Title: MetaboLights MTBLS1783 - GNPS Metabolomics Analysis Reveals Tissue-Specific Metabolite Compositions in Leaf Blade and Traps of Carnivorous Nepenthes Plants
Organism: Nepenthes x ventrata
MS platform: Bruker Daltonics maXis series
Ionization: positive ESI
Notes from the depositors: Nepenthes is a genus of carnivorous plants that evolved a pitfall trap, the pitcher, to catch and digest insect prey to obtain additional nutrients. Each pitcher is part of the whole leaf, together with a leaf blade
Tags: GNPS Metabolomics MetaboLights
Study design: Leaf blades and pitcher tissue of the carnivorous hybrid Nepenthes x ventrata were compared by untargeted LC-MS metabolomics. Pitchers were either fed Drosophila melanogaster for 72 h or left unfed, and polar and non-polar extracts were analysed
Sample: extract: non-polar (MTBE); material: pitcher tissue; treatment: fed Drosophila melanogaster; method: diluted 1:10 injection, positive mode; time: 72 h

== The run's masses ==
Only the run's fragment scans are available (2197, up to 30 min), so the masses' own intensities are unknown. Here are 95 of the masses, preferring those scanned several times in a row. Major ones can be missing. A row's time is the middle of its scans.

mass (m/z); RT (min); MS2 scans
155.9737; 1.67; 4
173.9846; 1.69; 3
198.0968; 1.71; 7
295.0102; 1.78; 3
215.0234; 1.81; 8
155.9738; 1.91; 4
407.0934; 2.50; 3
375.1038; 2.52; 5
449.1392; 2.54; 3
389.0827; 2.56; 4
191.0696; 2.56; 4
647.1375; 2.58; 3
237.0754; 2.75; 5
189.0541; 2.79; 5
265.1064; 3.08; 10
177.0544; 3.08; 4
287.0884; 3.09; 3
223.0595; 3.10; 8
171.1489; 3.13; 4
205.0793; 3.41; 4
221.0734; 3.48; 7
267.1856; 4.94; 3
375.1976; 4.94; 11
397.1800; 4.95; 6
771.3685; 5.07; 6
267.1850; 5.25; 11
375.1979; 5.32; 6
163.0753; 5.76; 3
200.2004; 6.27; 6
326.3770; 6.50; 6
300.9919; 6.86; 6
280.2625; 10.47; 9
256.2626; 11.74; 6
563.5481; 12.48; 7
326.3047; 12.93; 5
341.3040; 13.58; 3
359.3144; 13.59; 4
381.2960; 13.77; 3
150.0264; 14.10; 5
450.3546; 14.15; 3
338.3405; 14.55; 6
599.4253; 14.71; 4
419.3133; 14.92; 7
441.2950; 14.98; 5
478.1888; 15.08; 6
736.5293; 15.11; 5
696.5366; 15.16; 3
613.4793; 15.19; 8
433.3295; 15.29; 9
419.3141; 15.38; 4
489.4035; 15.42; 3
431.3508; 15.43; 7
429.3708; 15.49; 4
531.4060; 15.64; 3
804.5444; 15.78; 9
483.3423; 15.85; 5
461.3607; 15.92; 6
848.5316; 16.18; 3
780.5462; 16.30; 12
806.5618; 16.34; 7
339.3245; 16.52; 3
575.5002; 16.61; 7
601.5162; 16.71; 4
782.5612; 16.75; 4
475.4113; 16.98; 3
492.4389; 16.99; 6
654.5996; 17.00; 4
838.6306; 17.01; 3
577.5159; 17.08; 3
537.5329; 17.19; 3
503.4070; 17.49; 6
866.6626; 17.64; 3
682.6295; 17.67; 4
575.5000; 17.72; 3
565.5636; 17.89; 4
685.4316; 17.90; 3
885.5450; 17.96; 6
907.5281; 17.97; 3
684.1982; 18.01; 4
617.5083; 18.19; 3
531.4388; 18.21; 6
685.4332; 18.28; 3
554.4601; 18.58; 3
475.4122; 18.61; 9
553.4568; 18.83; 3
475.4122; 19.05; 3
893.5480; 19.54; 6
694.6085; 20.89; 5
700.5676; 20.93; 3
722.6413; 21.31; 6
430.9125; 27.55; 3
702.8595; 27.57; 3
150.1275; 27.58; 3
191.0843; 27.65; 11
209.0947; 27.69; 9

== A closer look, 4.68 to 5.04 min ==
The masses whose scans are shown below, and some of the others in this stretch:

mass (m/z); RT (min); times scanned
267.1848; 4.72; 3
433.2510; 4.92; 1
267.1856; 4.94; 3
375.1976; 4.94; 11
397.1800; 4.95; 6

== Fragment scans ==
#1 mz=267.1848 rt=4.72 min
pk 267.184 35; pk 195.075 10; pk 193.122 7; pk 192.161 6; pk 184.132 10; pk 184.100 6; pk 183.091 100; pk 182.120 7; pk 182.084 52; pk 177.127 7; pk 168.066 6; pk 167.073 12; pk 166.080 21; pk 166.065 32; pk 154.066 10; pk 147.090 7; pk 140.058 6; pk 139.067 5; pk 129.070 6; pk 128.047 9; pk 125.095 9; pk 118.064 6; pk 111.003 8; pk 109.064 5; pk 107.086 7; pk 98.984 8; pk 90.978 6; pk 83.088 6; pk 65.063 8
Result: Likely formula C18H22N2 ([M+H]+, ion C18H23N2+).
Peak assignments:
- m/z 107.086 C8H11+
- m/z 118.064 C8H8N+
- m/z 129.070 C10H9+
- m/z 166.065 C12H8N+
- m/z 167.073 C12H9N+•
- m/z 182.084 C12H10N2+•
- m/z 183.091 C12H11N2+
- m/z 267.184 C18H23N2+ (precursor)

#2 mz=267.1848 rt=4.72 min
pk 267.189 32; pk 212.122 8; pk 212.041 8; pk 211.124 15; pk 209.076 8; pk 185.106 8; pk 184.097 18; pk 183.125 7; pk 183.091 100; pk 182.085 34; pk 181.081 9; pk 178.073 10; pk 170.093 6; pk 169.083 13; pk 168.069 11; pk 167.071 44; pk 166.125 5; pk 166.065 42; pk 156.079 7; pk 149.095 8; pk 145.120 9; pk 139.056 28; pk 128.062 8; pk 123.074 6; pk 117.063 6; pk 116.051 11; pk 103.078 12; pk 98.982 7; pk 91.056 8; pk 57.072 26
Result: Composition C18H23N2+; not identified further. This scan alone may not settle the call.

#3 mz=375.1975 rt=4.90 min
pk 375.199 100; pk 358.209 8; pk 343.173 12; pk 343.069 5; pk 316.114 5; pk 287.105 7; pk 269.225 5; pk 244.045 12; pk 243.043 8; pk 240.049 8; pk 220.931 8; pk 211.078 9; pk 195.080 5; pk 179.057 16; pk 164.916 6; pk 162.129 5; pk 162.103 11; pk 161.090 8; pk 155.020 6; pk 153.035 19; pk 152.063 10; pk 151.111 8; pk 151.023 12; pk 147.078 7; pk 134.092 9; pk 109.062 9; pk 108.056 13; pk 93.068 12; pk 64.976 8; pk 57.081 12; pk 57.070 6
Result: Tentative composition C22H31O3S+. This scan alone may not settle the call.

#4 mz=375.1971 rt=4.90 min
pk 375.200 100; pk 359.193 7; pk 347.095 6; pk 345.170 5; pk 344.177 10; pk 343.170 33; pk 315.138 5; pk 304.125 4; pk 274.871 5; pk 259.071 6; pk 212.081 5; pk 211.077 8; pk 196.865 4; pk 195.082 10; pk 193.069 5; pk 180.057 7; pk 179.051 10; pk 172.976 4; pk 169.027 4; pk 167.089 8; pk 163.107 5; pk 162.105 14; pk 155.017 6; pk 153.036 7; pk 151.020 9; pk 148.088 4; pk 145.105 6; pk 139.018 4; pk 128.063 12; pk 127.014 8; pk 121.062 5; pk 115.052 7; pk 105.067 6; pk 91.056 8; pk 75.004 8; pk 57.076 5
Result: Tentative composition C22H31O3S+.

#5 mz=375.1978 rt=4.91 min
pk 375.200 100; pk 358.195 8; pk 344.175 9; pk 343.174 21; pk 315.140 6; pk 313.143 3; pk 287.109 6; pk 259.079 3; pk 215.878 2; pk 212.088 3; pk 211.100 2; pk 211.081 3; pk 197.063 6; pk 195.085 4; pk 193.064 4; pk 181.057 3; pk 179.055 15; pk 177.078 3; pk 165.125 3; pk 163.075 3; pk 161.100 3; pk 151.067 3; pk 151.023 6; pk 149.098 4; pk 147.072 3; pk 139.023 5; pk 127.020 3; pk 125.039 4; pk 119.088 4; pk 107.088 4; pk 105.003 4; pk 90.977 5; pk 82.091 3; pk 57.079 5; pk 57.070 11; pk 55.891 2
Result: Tentative composition C22H31O3S+. This scan alone may not settle the call.

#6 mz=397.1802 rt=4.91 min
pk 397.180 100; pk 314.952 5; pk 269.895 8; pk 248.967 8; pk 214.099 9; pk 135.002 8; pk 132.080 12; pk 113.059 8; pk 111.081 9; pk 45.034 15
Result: Tentative composition C22H30NaO3S+. Another ion of the same compound would help confirm this.
Peak assignments:
- m/z 45.034 C2H5O+
- m/z 111.081 C7H11O+
- m/z 113.059 C6H9O2+
- m/z 397.180 C22H30NaO3S+ (precursor)

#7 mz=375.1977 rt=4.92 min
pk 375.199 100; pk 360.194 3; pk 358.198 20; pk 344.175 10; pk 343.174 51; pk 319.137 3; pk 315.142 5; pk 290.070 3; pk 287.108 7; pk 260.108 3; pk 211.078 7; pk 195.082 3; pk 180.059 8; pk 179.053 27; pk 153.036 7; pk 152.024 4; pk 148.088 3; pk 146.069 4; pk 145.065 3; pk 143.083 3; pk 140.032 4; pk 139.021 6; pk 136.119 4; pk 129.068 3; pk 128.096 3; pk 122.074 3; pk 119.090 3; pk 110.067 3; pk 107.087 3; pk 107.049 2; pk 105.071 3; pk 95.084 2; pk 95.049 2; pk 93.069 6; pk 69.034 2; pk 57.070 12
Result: Tentative composition C22H31O3S+. This scan alone may not settle the call.

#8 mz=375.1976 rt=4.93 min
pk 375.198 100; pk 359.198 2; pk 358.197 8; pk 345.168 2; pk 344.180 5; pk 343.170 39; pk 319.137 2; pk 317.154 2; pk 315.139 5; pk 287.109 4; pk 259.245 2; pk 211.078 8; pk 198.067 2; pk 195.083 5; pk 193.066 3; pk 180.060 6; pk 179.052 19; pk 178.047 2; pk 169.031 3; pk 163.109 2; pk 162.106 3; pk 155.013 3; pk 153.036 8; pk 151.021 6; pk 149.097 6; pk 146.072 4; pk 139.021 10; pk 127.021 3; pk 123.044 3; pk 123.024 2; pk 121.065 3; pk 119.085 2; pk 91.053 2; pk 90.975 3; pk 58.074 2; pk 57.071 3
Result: Likely iron adduct ion: FeC18H38NOCl+.

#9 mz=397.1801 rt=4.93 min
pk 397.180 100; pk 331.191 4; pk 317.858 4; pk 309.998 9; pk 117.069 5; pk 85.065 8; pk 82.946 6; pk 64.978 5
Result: Tentative composition C22H30NaO3S+. Another ion of the same compound would help confirm this.

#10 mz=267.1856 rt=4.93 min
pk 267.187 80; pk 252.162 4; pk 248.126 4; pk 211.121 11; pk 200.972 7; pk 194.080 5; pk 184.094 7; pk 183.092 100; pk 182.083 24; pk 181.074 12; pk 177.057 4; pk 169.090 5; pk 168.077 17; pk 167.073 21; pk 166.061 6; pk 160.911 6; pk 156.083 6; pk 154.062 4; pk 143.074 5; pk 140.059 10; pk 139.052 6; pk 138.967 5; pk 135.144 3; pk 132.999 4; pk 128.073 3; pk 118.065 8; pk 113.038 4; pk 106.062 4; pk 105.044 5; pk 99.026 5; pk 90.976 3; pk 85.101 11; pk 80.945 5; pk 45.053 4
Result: By mass alone: 118.065 C8H8N+, 85.101 C6H13+. Ranked ion formulas (unconfirmed): C18H23N2+ 0.47. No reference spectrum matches.

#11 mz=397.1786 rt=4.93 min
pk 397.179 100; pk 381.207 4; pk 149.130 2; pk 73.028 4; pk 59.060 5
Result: Tentative composition C22H30NaO3S+. Another ion of the same compound would help confirm this.

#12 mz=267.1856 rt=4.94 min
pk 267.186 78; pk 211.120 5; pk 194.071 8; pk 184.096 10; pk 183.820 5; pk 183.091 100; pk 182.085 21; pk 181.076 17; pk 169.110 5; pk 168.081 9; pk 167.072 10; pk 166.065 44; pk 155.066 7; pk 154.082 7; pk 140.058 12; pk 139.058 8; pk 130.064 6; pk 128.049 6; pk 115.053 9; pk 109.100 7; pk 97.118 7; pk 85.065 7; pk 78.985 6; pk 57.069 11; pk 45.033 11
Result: Likely formula C18H22N2 ([M+H]+, ion C18H23N2+).
Peak assignments:
- m/z 57.069 C4H9+
- m/z 109.100 C8H13+
- m/z 115.053 C9H7+
- m/z 128.049 C9H6N+
- m/z 130.064 C9H8N+
- m/z 166.065 C12H8N+
- m/z 167.072 C12H9N+•
- m/z 168.081 C12H10N+
- m/z 181.076 C12H9N2+
- m/z 183.091 C12H11N2+
- m/z 267.186 C18H23N2+ (precursor)

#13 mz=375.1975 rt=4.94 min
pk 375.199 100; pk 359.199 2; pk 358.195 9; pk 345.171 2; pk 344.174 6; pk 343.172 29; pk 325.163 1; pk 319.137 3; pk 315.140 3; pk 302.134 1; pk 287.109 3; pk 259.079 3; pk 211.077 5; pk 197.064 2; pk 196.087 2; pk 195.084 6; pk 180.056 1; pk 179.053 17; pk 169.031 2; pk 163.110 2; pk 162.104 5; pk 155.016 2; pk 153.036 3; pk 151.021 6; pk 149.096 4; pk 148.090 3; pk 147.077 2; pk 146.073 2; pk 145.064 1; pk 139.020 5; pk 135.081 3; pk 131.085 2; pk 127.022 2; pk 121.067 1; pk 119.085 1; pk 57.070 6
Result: Likely iron adduct ion: FeC18H38NOCl+.

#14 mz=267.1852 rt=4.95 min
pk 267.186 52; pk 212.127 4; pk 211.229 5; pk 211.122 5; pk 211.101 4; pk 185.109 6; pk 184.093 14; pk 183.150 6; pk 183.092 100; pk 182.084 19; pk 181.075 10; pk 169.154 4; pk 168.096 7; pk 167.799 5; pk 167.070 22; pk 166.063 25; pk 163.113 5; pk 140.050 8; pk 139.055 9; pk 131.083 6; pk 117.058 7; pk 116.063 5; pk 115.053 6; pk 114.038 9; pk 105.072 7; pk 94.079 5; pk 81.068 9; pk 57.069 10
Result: Likely formula C18H22N2 ([M+H]+, ion C18H23N2+). This scan alone may not settle the call.
Peak assignments:
- m/z 57.069 C4H9+
- m/z 115.053 C9H7+
- m/z 140.050 C10H6N+
- m/z 181.075 C12H9N2+
- m/z 182.084 C12H10N2+•
- m/z 183.092 C12H11N2+
- m/z 211.122 C14H15N2+
- m/z 267.186 C18H23N2+ (precursor)

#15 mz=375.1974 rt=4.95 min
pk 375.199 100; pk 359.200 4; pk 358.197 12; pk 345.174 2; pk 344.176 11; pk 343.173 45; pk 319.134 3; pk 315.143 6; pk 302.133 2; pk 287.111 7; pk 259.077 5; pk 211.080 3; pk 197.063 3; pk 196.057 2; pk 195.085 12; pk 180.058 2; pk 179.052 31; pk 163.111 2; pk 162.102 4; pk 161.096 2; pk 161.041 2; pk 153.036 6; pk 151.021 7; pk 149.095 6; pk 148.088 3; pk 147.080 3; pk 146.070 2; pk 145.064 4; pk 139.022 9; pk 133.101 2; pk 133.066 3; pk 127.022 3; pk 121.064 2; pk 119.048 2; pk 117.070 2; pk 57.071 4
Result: Likely iron adduct ion: FeC18H38NOCl+.

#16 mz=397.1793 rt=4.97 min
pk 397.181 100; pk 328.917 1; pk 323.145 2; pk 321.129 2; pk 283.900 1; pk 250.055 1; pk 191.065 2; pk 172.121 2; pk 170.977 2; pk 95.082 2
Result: Tentative composition C22H30NaO3S+. Another ion of the same compound would help confirm this.

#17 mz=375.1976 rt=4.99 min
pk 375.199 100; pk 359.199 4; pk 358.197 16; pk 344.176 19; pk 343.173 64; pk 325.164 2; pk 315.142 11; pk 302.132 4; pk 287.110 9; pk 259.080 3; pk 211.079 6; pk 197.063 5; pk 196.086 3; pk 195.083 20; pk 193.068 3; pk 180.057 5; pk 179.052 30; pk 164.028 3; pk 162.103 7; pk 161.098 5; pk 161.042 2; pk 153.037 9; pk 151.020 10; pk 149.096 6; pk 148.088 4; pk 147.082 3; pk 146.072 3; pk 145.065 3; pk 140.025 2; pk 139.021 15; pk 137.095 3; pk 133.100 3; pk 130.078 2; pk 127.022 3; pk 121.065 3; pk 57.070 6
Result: Likely formula C22H30O3S ([M+H]+, ion C22H31O3S+).
Peak assignments:
- m/z 57.070 C4H9+
- m/z 121.065 C8H9O+
- m/z 127.022 C6H7OS+
- m/z 137.095 C9H13O+
- m/z 139.021 C7H7OS+
- m/z 145.065 C10H9O+
- m/z 149.096 C10H13O+
- m/z 151.020 C8H7OS+
- m/z 153.037 C8H9OS+
- m/z 161.098 C8H17OS+
- m/z 162.103 C11H14O+•
- m/z 179.052 C10H11OS+
- m/z 193.068 C11H13OS+
- m/z 195.083 C11H15OS+
- m/z 197.063 C10H13O2S+
- m/z 211.079 C11H15O2S+
- m/z 287.110 C17H19O2S+
- m/z 315.142 C19H23O2S+
- m/z 343.173 C21H27O2S+
- m/z 358.197 C22H30O2S+•
- m/z 375.199 C22H31O3S+ (precursor)
Candidates for C22H30O3S [M+H]+, with the chance of each:
- Cc1cc(Sc2cc(C)c(O)c(C(C)(C)CO)c2)cc(C(C)(C)C)c1O (in silico) (0.09)
- Cc1cc(S(=O)c2cc(C)c(O)c(C(C)(C)C)c2)cc(C(C)(C)C)c1O (0.06)
- other (0.85)

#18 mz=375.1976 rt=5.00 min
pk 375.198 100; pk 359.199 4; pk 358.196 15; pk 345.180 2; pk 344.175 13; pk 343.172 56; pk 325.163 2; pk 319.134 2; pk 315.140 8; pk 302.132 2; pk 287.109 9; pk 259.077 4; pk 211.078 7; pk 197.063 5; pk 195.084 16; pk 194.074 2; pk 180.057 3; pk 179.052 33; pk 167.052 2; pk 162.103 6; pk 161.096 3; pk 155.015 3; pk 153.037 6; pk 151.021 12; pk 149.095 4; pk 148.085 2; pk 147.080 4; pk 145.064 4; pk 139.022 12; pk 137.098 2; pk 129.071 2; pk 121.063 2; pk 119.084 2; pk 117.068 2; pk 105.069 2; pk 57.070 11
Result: Likely iron adduct ion: FeC18H38NOCl+.

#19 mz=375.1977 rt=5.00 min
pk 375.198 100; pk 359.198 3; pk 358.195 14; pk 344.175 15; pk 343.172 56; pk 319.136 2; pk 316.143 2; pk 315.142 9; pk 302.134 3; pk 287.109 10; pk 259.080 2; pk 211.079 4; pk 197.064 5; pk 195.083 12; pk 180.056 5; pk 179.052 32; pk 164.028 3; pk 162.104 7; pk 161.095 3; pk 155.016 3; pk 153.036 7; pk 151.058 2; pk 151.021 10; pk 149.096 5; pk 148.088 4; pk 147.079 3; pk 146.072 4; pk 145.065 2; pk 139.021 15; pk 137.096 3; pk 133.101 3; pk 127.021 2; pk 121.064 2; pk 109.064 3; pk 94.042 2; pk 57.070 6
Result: Likely iron adduct ion: FeC18H38NOCl+.

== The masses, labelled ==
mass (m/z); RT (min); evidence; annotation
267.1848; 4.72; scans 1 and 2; probably C18H22N2 [M+H]+
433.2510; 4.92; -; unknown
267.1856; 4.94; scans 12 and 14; probably C18H22N2 [M+H]+
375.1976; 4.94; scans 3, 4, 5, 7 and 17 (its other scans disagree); probably C22H30O3S [M+H]+
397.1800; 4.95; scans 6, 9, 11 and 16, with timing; probably [M+Na]+ of the molecule that gives 375.1976 (C22H30O3S)

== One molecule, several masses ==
- At 4.94 min, 2 masses probably come from one molecule, C22H30O3S: 375.1976 [M+H]+ and 397.1800 [M+Na]+.